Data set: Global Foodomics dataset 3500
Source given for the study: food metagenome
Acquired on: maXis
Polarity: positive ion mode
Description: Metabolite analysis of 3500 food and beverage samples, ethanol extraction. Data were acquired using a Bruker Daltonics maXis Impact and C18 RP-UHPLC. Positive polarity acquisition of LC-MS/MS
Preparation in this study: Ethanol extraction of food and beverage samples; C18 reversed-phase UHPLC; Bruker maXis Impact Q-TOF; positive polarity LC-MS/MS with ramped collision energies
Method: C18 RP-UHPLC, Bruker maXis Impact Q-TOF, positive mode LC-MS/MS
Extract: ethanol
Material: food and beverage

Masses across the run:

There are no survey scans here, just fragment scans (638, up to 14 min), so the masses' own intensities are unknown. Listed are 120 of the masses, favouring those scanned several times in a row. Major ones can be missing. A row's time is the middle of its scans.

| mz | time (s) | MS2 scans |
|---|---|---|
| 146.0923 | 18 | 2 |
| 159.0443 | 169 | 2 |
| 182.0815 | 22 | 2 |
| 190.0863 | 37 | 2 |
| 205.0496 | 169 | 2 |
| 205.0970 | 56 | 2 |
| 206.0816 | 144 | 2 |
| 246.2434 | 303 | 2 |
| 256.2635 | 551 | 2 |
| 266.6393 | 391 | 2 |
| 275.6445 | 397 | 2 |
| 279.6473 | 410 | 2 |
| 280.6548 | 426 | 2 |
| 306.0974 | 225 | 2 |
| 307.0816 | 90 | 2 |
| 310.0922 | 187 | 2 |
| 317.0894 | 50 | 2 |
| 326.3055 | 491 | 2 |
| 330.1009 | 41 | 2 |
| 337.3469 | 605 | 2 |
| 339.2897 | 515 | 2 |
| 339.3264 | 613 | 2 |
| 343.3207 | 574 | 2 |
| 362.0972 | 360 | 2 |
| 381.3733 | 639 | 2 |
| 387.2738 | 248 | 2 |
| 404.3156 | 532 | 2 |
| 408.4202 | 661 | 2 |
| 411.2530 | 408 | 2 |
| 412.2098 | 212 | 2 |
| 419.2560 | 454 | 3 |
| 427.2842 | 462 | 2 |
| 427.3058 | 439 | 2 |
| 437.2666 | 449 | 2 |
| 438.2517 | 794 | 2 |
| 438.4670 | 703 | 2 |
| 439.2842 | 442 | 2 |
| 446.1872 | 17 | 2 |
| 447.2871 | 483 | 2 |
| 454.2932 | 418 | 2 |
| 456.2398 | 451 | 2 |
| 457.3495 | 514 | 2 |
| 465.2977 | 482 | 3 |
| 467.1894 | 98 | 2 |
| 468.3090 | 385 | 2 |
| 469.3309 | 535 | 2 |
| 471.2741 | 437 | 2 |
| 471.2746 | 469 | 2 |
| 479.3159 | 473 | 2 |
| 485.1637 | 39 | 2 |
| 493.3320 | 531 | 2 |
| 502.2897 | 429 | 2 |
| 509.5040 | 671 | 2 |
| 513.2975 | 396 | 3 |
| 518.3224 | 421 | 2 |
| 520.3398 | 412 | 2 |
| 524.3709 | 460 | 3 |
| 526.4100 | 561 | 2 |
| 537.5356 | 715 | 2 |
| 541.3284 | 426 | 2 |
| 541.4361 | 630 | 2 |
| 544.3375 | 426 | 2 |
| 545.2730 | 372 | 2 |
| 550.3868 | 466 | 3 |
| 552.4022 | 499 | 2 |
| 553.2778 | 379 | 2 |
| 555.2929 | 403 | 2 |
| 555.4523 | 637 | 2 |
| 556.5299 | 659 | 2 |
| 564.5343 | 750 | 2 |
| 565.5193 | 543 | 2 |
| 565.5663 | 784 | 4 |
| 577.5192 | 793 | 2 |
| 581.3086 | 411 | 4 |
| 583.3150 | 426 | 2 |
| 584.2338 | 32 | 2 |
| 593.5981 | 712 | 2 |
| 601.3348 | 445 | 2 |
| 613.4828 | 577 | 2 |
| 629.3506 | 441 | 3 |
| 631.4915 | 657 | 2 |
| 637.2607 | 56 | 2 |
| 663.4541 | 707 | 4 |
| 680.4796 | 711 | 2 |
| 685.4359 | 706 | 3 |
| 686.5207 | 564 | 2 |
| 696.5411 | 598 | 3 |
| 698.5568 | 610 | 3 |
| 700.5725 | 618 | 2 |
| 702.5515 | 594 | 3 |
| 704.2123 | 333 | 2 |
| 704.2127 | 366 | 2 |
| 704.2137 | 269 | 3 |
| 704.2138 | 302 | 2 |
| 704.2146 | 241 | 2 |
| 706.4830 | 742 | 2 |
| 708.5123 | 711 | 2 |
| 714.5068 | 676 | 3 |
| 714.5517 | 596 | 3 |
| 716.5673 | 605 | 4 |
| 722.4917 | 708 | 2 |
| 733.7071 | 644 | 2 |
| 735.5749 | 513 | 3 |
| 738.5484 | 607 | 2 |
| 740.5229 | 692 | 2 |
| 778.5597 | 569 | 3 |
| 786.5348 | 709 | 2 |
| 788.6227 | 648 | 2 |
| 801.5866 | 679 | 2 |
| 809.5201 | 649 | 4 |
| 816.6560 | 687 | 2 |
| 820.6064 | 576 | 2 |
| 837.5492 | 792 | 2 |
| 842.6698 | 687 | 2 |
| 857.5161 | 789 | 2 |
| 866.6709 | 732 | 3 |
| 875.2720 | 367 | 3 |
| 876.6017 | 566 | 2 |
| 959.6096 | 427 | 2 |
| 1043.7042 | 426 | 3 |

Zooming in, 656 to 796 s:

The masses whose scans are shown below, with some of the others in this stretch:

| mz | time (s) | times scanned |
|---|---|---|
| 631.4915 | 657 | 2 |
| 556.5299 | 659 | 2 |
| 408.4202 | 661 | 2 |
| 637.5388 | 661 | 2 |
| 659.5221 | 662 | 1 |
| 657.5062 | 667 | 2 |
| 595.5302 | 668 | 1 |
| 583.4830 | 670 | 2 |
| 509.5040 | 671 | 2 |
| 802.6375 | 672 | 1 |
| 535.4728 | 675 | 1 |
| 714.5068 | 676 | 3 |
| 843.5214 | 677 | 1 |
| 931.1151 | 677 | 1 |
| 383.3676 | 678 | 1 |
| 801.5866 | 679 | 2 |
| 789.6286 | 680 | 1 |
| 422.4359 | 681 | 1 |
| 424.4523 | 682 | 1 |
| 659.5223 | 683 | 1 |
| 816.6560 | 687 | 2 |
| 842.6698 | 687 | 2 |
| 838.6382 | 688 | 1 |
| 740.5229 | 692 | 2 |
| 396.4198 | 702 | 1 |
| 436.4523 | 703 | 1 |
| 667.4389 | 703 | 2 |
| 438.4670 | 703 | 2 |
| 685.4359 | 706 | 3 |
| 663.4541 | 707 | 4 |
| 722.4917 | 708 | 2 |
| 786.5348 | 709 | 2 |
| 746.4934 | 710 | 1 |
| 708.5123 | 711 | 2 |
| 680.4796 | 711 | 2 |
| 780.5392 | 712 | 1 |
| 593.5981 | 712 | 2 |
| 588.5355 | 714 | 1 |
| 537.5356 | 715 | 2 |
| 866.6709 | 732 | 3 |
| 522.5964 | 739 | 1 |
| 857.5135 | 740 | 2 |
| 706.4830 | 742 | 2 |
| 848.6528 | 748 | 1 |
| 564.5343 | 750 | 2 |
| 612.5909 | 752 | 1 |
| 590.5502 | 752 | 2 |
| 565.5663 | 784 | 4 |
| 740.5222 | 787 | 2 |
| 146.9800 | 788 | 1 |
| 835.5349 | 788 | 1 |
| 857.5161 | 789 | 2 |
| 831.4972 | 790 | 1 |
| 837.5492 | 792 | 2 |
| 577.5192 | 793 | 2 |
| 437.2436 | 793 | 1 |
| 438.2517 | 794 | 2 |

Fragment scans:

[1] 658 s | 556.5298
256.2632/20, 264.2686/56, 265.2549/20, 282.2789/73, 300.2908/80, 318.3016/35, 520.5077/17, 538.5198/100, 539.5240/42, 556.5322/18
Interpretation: Likely the lipid Cer 34:0;O3 (C34H69NO4, [M+H]+).
Peaks:
  256.2632 C16H34NO+
  264.2686 C18H34N+
  282.2789 C18H36NO+
  300.2908 C18H38NO2+
  520.5077 C34H66NO2+ (loss of 2 H2O)
  538.5198 C34H68NO3+ (loss of H2O)
  556.5322 C34H70NO4+ (precursor)

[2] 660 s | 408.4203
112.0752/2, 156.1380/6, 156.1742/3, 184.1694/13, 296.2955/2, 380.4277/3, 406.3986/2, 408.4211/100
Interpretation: Likely formula C27H53NO ([M+H]+, ion C27H54NO+).
Peaks:
  112.0752 C6H10NO+
  156.1380 C9H18NO+
  156.1742 C10H22N+
  184.1694 C11H22NO+
  296.2955 C19H38NO+
  408.4211 C27H54NO+ (precursor)

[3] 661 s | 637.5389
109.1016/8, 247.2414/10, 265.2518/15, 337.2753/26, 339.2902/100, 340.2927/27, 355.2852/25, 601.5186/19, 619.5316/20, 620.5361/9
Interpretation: Tentative composition C39H73O6+.
Peaks:
  109.1016 C8H13+
  247.2414 C18H31+
  265.2518 C18H33O+
  339.2902 C21H39O3+
  355.2852 C21H39O4+
  601.5186 C39H69O4+ (loss of 2 H2O)
  619.5316 C39H71O5+ (loss of H2O)

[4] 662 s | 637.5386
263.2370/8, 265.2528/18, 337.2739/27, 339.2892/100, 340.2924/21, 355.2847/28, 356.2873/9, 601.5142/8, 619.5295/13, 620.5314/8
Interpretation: Tentative composition C39H73O6+.
Peaks:
  263.2370 C18H31O+
  265.2528 C18H33O+
  337.2739 C21H37O3+
  339.2892 C21H39O3+
  355.2847 C21H39O4+
  619.5295 C39H71O5+ (loss of H2O)

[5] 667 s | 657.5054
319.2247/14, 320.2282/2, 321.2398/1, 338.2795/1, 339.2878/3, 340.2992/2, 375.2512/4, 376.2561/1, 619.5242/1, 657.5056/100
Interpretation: Tentative composition C39H70NaO6+.
Peaks:
  319.2247 C18H32NaO3+
  321.2398 C18H34NaO3+
  657.5056 C39H70NaO6+ (precursor)

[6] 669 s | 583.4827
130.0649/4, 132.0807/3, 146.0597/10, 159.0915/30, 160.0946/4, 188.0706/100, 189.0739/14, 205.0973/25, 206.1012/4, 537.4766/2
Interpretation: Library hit: CCCCCCCCCCCCCCCCCCCCCCCCCC(=O)NC(Cc1c[nH]c2ccccc12)C(=O)O; C37H62N2O3; [M+H]+. Chain, branch and double-bond positions are not determined.
Peaks:
  130.0649 C9H8N+
  132.0807 C9H10N+
  146.0597 C9H8NO+
  159.0915 C10H11N2+
  188.0706 C11H10NO2+
  205.0973 C11H13N2O2+
  537.4766 C36H61N2O+ (loss of CH2O2)

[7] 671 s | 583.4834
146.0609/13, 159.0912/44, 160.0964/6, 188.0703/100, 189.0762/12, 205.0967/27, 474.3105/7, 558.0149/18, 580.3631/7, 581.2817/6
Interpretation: [M+H]+ of C37H62N2O3; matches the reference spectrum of CCCCCCCCCCCCCCCCCCCCCCCCCC(=O)NC(Cc1c[nH]c2ccccc12)C(=O)O. Chain, branch and double-bond positions are not determined.
Peaks:
  146.0609 C9H8NO+
  159.0912 C10H11N2+
  188.0703 C11H10NO2+
  205.0967 C11H13N2O2+

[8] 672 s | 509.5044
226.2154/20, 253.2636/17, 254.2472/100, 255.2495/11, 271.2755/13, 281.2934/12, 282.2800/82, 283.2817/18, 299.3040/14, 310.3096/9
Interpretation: Likely formula C32H64N2O2 ([M+H]+, ion C32H65N2O2+). Likely class: Fatty Acyls.
Chance of each structure for C32H64N2O2 [M+H]+:
  N-[2-(tetradecanoylamino)ethyl]hexadecanamide, CCCCCCCCCCCCCCCC(=O)NCCNC(=O)CCCCCCCCCCCCC: 0.50
  other: 0.50
Peaks:
  226.2154 C14H28NO+
  253.2636 C16H33N2+
  254.2472 C16H32NO+
  271.2755 C16H35N2O+
  282.2800 C18H36NO+
  310.3096 C20H40NO+

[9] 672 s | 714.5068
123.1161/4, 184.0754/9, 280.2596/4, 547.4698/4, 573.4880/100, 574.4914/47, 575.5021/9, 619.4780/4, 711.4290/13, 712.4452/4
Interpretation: Ion formula C39H73NO8P+; adduct and structure open. Likely class: Glycerophospholipids.
Peaks:
  184.0754 C12H10NO+
  573.4880 C37H65O4+
  575.5021 C37H67O4+

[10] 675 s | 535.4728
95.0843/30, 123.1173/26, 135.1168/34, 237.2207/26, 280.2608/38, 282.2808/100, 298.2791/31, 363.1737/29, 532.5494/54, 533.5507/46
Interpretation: Tentative composition C34H63O4+. Much of the strong signal is not assigned to this ion.

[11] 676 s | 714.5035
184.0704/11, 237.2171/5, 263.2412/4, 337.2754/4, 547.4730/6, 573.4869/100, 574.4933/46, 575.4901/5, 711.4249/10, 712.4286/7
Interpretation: Ion formula C39H73NO8P+; adduct and structure open. Likely class: Glycerophospholipids.
Peaks:
  547.4730 C35H63O4+
  573.4869 C37H65O4+

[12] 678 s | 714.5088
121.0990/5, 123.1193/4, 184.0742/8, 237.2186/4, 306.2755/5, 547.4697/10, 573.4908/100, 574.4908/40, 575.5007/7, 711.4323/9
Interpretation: The ion is best explained as C39H73NO8P+.
Peaks:
  547.4697 C35H63O4+
  575.5007 C37H67O4+

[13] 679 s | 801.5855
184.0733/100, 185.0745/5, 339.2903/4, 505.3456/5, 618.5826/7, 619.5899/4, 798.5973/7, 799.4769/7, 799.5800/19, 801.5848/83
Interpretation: Likely the lipid PC 36:3;O (C44H82NO9P, [M+H]+). What was isolated is the M+1 isotope of that ion.

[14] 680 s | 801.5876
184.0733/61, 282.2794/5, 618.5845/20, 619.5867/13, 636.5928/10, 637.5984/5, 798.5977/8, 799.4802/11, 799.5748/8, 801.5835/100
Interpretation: A weak lead: PC 36:3;O, C44H82NO9P, [M+H]+. What was isolated is the M+1 isotope of that ion.

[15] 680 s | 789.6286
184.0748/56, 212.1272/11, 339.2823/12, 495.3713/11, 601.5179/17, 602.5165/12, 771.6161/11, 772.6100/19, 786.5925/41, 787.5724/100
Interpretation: Losses from the precursor: H2O to 771.6161.

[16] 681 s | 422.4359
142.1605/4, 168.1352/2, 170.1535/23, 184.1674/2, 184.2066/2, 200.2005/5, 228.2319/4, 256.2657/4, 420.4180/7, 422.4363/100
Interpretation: Ion formula C28H56NO+; adduct and structure open.
Chance of each structure for C28H55NO [M+H]+:
  N-octadecyldec-9-enamide, C=CCCCCCCCC(=O)NCCCCCCCCCCCCCCCCCC: 0.11
  2-methyl-N-octadecylnon-8-enamide, C=CCCCCCC(C)C(=O)NCCCCCCCCCCCCCCCCCC: 0.03
  other: 0.86
Peaks:
  170.1535 C10H20NO+
  184.2066 C12H26N+
  200.2005 C12H26NO+
  228.2319 C14H30NO+
  422.4363 C28H56NO+ (precursor)

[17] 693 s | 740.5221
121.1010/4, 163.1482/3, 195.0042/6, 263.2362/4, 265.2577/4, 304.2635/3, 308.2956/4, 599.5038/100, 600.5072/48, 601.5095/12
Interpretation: PE 36:4, C41H74NO8P, [M+H]+; phosphatidylethanolamine by its class-specific fragments. Sum composition; the individual chains are not resolved.
Peaks:
  121.1010 C9H13+
  599.5038 C39H67O4+

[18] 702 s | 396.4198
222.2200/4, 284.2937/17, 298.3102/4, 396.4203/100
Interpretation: Ion formula C26H54NO+; adduct and structure open.
Chance of each structure for C26H53NO [M+H]+:
  16-methyl-N-octylheptadecanamide, CCCCCCCCNC(=O)CCCCCCCCCCCCCCC(C)C: 0.22
  N-octyloctadecanamide, CCCCCCCCCCCCCCCCCC(=O)NCCCCCCCC: 0.13
  N-(2-ethylhexyl)octadecanamide, CCCCCCCCCCCCCCCCCC(=O)NCC(CC)CCCC: 0.07
  N-(2-ethylhexyl)-16-methylheptadecanamide, CCCCC(CC)CNC(=O)CCCCCCCCCCCCCCC(C)C: 0.05
  other: 0.53
Peaks:
  284.2937 C18H38NO+
  298.3102 C19H40NO+ (loss of C7H14)
  396.4203 C26H54NO+ (precursor)

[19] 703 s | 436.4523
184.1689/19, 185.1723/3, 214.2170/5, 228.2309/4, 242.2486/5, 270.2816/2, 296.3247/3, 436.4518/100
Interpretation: Ranked ion formulas (unconfirmed): C29H58NO+ 0.78. Top candidate: [M+H]+ of C29H57NO. If C29H58NO+: peaks explained: 242.2486 C15H32NO+, 214.2170 C13H28NO+, 184.1689 C11H22NO+.

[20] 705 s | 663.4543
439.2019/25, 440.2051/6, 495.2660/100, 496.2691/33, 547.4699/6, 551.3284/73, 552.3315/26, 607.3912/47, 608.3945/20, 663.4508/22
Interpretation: Neutral formula C42H63O4P ([M+H]+); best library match Tris(2,4-di-tert-butylphenyl)phosphate, SMILES C(C)(C)(C)c1ccc(OP(=O)(Oc2ccc(C(C)(C)C)cc2C(C)(C)C)Oc2ccc(C(C)(C)C)cc2C(C)(C)C)c(C(C)(C)C)c1. Compound class: Organic acids and derivatives > Organic phosphoric acids and derivatives.
Peaks:
  439.2019 C26H32O4P+
  495.2660 C30H40O4P+
  551.3284 C34H48O4P+
  607.3912 C38H56O4P+ (loss of C4H8)
  663.4508 C42H64O4P+ (precursor)

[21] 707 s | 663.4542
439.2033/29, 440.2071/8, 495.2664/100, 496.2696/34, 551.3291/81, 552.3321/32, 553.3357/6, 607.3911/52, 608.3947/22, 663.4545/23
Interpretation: Putatively Tris(2,4-di-tert-butylphenyl)phosphate (C42H63O4P, [M+H]+): CC(C)(C)c1ccc(OP(=O)(Oc2ccc(C(C)(C)C)cc2C(C)(C)C)Oc2ccc(C(C)(C)C)cc2C(C)(C)C)c(C(C)(C)C)c1. Class: Organic phosphoric acids and derivatives.
Peaks:
  439.2033 C26H32O4P+
  495.2664 C30H40O4P+
  551.3291 C34H48O4P+
  607.3911 C38H56O4P+ (loss of C4H8)
  663.4545 C42H64O4P+ (precursor)

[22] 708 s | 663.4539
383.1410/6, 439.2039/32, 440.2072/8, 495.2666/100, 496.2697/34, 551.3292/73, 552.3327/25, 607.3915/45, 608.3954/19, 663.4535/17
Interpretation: Level 2: Tris(2,4-di-tert-butylphenyl)phosphate | C42H63O4P | [M+H]+ | CC(C)(C)c1ccc(OP(=O)(Oc2ccc(C(C)(C)C)cc2C(C)(C)C)Oc2ccc(C(C)(C)C)cc2C(C)(C)C)c(C(C)(C)C)c1. Belongs to Organic phosphoric acids and derivatives.
Peaks:
  383.1410 C22H24O4P+
  439.2039 C26H32O4P+
  495.2666 C30H40O4P+
  551.3292 C34H48O4P+
  607.3915 C38H56O4P+ (loss of C4H8)
  663.4535 C42H64O4P+ (precursor)

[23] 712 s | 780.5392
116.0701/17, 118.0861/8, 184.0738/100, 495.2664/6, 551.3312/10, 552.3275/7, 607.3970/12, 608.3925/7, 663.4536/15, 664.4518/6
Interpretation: By mass alone: 118.0861 C5H12NO2+, 116.0701 C5H10NO2+.

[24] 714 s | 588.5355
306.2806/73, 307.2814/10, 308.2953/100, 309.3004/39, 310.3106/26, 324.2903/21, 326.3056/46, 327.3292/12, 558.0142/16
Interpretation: Likely formula C38H69NO3 ([M+H]+, ion C38H70NO3+).
Chance of each structure for C38H69NO3 [M+H]+:
  CCCCCC=CCC=CCCCCCCCC(=O)OCCNC(=O)CCCCCCCC=CCCCCCCCC (in silico): 0.19
  other: 0.81
Peaks:
  308.2953 C20H38NO+
  310.3106 C20H40NO+
  324.2903 C20H38NO2+
  326.3056 C20H40NO2+

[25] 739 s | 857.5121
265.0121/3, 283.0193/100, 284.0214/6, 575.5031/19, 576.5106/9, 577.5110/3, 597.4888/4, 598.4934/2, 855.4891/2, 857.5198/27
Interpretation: Likely formula C43H79O13P ([M+Na]+, ion C43H79NaO13P+). Likely class: Glycerophospholipids.
Peaks:
  283.0193 C6H13NaO9P+
  597.4888 C39H65O4+
  857.5198 C43H79NaO13P+ (precursor)

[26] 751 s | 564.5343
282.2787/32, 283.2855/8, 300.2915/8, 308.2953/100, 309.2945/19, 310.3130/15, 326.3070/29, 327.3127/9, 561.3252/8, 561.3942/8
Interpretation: Likely formula C36H69NO3 ([M+H]+, ion C36H70NO3+). Likely class: Fatty Acyls. A better scan would help confirm this.
Chance of each structure for C36H69NO3 [M+H]+:
  CCCCCCCCC=CCCCCCCCC(=O)OCCNC(=O)CCCCCCCCCCCCCCC (in silico): 0.09
  CCCCCCCCC=CCCCCCCCC(=O)NCCOC(=O)CCCCCCCCCCCCCCC (in silico): 0.08
  N-hexadecanoyl-N-(2-hydroxyethyl)octadec-9-enamide, CCCCCCCCC=CCCCCCCCC(=O)N(CCO)C(=O)CCCCCCCCCCCCCCC: 0.05
  other: 0.78
Peaks:
  282.2787 C18H36NO+
  308.2953 C20H38NO+

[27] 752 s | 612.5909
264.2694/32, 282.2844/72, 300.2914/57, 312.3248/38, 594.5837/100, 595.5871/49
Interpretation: Likely formula C38H77NO4 ([M+H]+, ion C38H78NO4+). Likely class: Sphingolipids.
Peaks:
  264.2694 C18H34N+
  312.3248 C20H42NO+
  594.5837 C38H76NO3+ (loss of H2O)

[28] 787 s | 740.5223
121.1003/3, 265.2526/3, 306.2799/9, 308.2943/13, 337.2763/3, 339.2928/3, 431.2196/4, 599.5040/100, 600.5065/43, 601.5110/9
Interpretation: Lipid: PE 36:4 (C41H74NO8P, [M+H]+). Sum composition; the individual chains are not resolved.
Peaks:
  306.2799 C20H36NO+
  308.2943 C20H38NO+
  599.5040 C39H67O4+

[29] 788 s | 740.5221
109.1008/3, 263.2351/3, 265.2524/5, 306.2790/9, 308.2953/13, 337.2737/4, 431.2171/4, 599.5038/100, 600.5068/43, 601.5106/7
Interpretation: Fragments are those of a phosphatidylethanolamine. Mass fits PE 36:4, C41H74NO8P, as [M+H]+.
Peaks:
  265.2524 C18H33O+
  306.2790 C20H36NO+
  308.2953 C20H38NO+
  599.5038 C39H67O4+

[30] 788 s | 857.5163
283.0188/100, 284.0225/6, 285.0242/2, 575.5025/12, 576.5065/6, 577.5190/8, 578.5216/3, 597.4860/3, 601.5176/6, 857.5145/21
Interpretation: Likely formula C43H79O13P ([M+Na]+, ion C43H79NaO13P+). Likely class: Glycerophospholipids.
Peaks:
  283.0188 C6H13NaO9P+
  857.5145 C43H79NaO13P+ (precursor)

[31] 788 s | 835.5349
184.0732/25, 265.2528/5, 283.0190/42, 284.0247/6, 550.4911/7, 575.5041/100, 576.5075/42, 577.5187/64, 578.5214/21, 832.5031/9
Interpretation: Appears at about the same time as scan 30, and together they fit one molecule, C43H79O13P, as [M+Na]+ there and [M+H]+ here. A weak lead: PI 34:2, C43H79O13P, [M+H]+.
Peaks:
  265.2528 C18H33O+
  575.5041 C37H67O4+
  577.5187 C37H69O4+

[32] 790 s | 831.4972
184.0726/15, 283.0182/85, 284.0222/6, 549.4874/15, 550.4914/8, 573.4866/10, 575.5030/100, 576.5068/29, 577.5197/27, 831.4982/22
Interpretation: Likely formula C41H77O13P ([M+Na]+, ion C41H77NaO13P+). Likely class: Glycerophospholipids.
Peaks:
  283.0182 C6H13NaO9P+
  577.5197 C37H69O4+
  831.4982 C41H77NaO13P+ (precursor)

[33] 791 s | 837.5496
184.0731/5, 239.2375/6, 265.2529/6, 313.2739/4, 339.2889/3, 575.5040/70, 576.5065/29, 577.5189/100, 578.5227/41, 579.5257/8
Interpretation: Likely formula C43H81O13P ([M+H]+, ion C43H82O13P+). Likely class: Glycerophospholipids.
Peaks:
  239.2375 C16H31O+
  265.2529 C18H33O+
  313.2739 C19H37O3+
  575.5040 C37H67O4+
  577.5189 C37H69O4+

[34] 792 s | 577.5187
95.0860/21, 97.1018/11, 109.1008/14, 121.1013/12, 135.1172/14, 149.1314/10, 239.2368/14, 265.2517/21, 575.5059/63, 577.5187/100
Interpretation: Ion formula C37H69O4+; adduct and structure open. Likely class: Glycerolipids.
Peaks:
  95.0860 C7H11+
  97.1018 C7H13+
  109.1008 C8H13+
  121.1013 C9H13+
  135.1172 C10H15+
  239.2368 C16H31O+
  265.2517 C18H33O+
  577.5187 C37H69O4+ (precursor)

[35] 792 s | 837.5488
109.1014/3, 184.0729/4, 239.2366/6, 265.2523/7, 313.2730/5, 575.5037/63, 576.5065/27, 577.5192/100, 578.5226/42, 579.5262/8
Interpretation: Likely formula C43H81O13P ([M+H]+, ion C43H82O13P+). Likely class: Glycerophospholipids.
Peaks:
  239.2366 C16H31O+
  265.2523 C18H33O+
  313.2730 C19H37O3+
  575.5037 C37H67O4+
  577.5192 C37H69O4+

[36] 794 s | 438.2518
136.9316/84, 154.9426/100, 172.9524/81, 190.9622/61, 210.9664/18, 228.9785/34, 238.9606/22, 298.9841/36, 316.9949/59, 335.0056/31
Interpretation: Unknown.

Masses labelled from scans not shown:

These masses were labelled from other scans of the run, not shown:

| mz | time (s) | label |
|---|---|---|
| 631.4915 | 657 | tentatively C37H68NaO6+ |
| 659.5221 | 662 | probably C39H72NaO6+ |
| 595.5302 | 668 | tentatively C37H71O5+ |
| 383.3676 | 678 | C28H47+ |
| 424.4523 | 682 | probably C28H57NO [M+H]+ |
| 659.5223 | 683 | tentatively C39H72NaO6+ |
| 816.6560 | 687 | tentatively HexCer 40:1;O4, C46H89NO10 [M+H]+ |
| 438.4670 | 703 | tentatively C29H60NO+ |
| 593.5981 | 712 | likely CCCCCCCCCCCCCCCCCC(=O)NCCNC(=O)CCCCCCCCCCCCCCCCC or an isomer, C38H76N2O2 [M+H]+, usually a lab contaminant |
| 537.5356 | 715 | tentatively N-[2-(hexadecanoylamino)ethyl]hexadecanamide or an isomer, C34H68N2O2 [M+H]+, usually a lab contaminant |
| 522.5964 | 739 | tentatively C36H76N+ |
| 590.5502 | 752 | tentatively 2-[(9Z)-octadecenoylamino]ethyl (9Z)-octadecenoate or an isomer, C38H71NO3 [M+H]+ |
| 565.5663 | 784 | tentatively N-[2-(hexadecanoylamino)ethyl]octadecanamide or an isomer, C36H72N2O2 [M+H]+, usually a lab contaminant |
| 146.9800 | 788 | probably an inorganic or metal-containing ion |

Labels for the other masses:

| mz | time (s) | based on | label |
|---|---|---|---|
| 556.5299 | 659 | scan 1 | likely Cer 34:0;O3, C34H69NO4 [M+H]+ |
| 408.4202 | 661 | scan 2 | probably C27H53NO [M+H]+ |
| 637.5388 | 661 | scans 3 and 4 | tentatively C39H73O6+ |
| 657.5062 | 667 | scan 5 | tentatively C39H70NaO6+ |
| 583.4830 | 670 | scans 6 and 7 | putatively CCCCCCCCCCCCCCCCCCCCCCCCCC(=O)NC(Cc1c[nH]c2ccccc12)C(=O)O or an isomer, C37H62N2O3 [M+H]+ |
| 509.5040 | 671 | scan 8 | probably C32H64N2O2 [M+H]+ |
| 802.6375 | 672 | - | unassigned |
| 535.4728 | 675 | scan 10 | tentatively C34H63O4+ (the spectrum may be mixed) |
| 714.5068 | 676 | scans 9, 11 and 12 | C39H73NO8P+ |
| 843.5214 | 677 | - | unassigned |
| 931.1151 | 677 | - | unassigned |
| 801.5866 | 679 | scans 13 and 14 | perhaps an isotope peak of C44H83NO9P+ |
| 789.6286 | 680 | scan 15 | unassigned |
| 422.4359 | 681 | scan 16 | C28H56NO+ |
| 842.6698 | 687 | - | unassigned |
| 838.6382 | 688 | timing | probably [M+Na]+ of the molecule that gives 816.6560 (tentatively HexCer 40:1;O4) |
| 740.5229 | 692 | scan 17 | PE 36:4, C41H74NO8P [M+H]+ |
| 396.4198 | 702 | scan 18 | C26H54NO+ |
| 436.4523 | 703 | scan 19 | unassigned |
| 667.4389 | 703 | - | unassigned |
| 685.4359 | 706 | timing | probably [M+Na]+ of the molecule that gives 663.4541 (putatively Tris(2,4-di-tert-butylphenyl)phosphate), usually a lab contaminant |
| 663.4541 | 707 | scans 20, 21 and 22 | putatively Tris(2,4-di-tert-butylphenyl)phosphate, C42H63O4P [M+H]+, usually a lab contaminant |
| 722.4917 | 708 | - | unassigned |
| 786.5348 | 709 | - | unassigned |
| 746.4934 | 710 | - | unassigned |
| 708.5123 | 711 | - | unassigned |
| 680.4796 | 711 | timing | probably [M+NH4]+ of the molecule that gives 663.4541 (putatively Tris(2,4-di-tert-butylphenyl)phosphate), usually a lab contaminant |
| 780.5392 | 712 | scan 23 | unassigned |
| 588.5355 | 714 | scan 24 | probably C38H69NO3 [M+H]+ |
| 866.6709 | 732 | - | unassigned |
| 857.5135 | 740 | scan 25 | probably C43H79O13P [M+Na]+ |
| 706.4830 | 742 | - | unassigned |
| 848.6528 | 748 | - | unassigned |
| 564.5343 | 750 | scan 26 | probably C36H69NO3 [M+H]+ |
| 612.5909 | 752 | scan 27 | probably C38H77NO4 [M+H]+ |
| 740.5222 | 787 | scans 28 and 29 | PE 36:4, C41H74NO8P [M+H]+ |
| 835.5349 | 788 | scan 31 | tentatively PI 34:2, C43H79O13P [M+H]+ |
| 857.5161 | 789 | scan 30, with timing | probably [M+Na]+ of the molecule that gives 835.5349 (tentatively PI 34:2) |
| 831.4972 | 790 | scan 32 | probably C41H77O13P [M+Na]+ |
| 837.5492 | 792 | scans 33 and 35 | probably C43H81O13P [M+H]+ |
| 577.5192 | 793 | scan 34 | C37H69O4+ |
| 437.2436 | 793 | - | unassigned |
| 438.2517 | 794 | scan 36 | unassigned |

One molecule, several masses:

- At 687 s, 2 masses probably come from one molecule, tentatively HexCer 40:1;O4 (C46H89NO10): 816.6560 [M+H]+ and 838.6382 [M+Na]+.
- At 707 s, 3 masses probably come from one molecule, putatively Tris(2,4-di-tert-butylphenyl)phosphate (C42H63O4P), usually a lab contaminant: 663.4541 [M+H]+, 685.4359 [M+Na]+ and 680.4796 [M+NH4]+.
- At 788 s, 2 masses probably come from one molecule, tentatively PI 34:2 (C43H79O13P): 835.5349 [M+H]+ and 857.5161 [M+Na]+.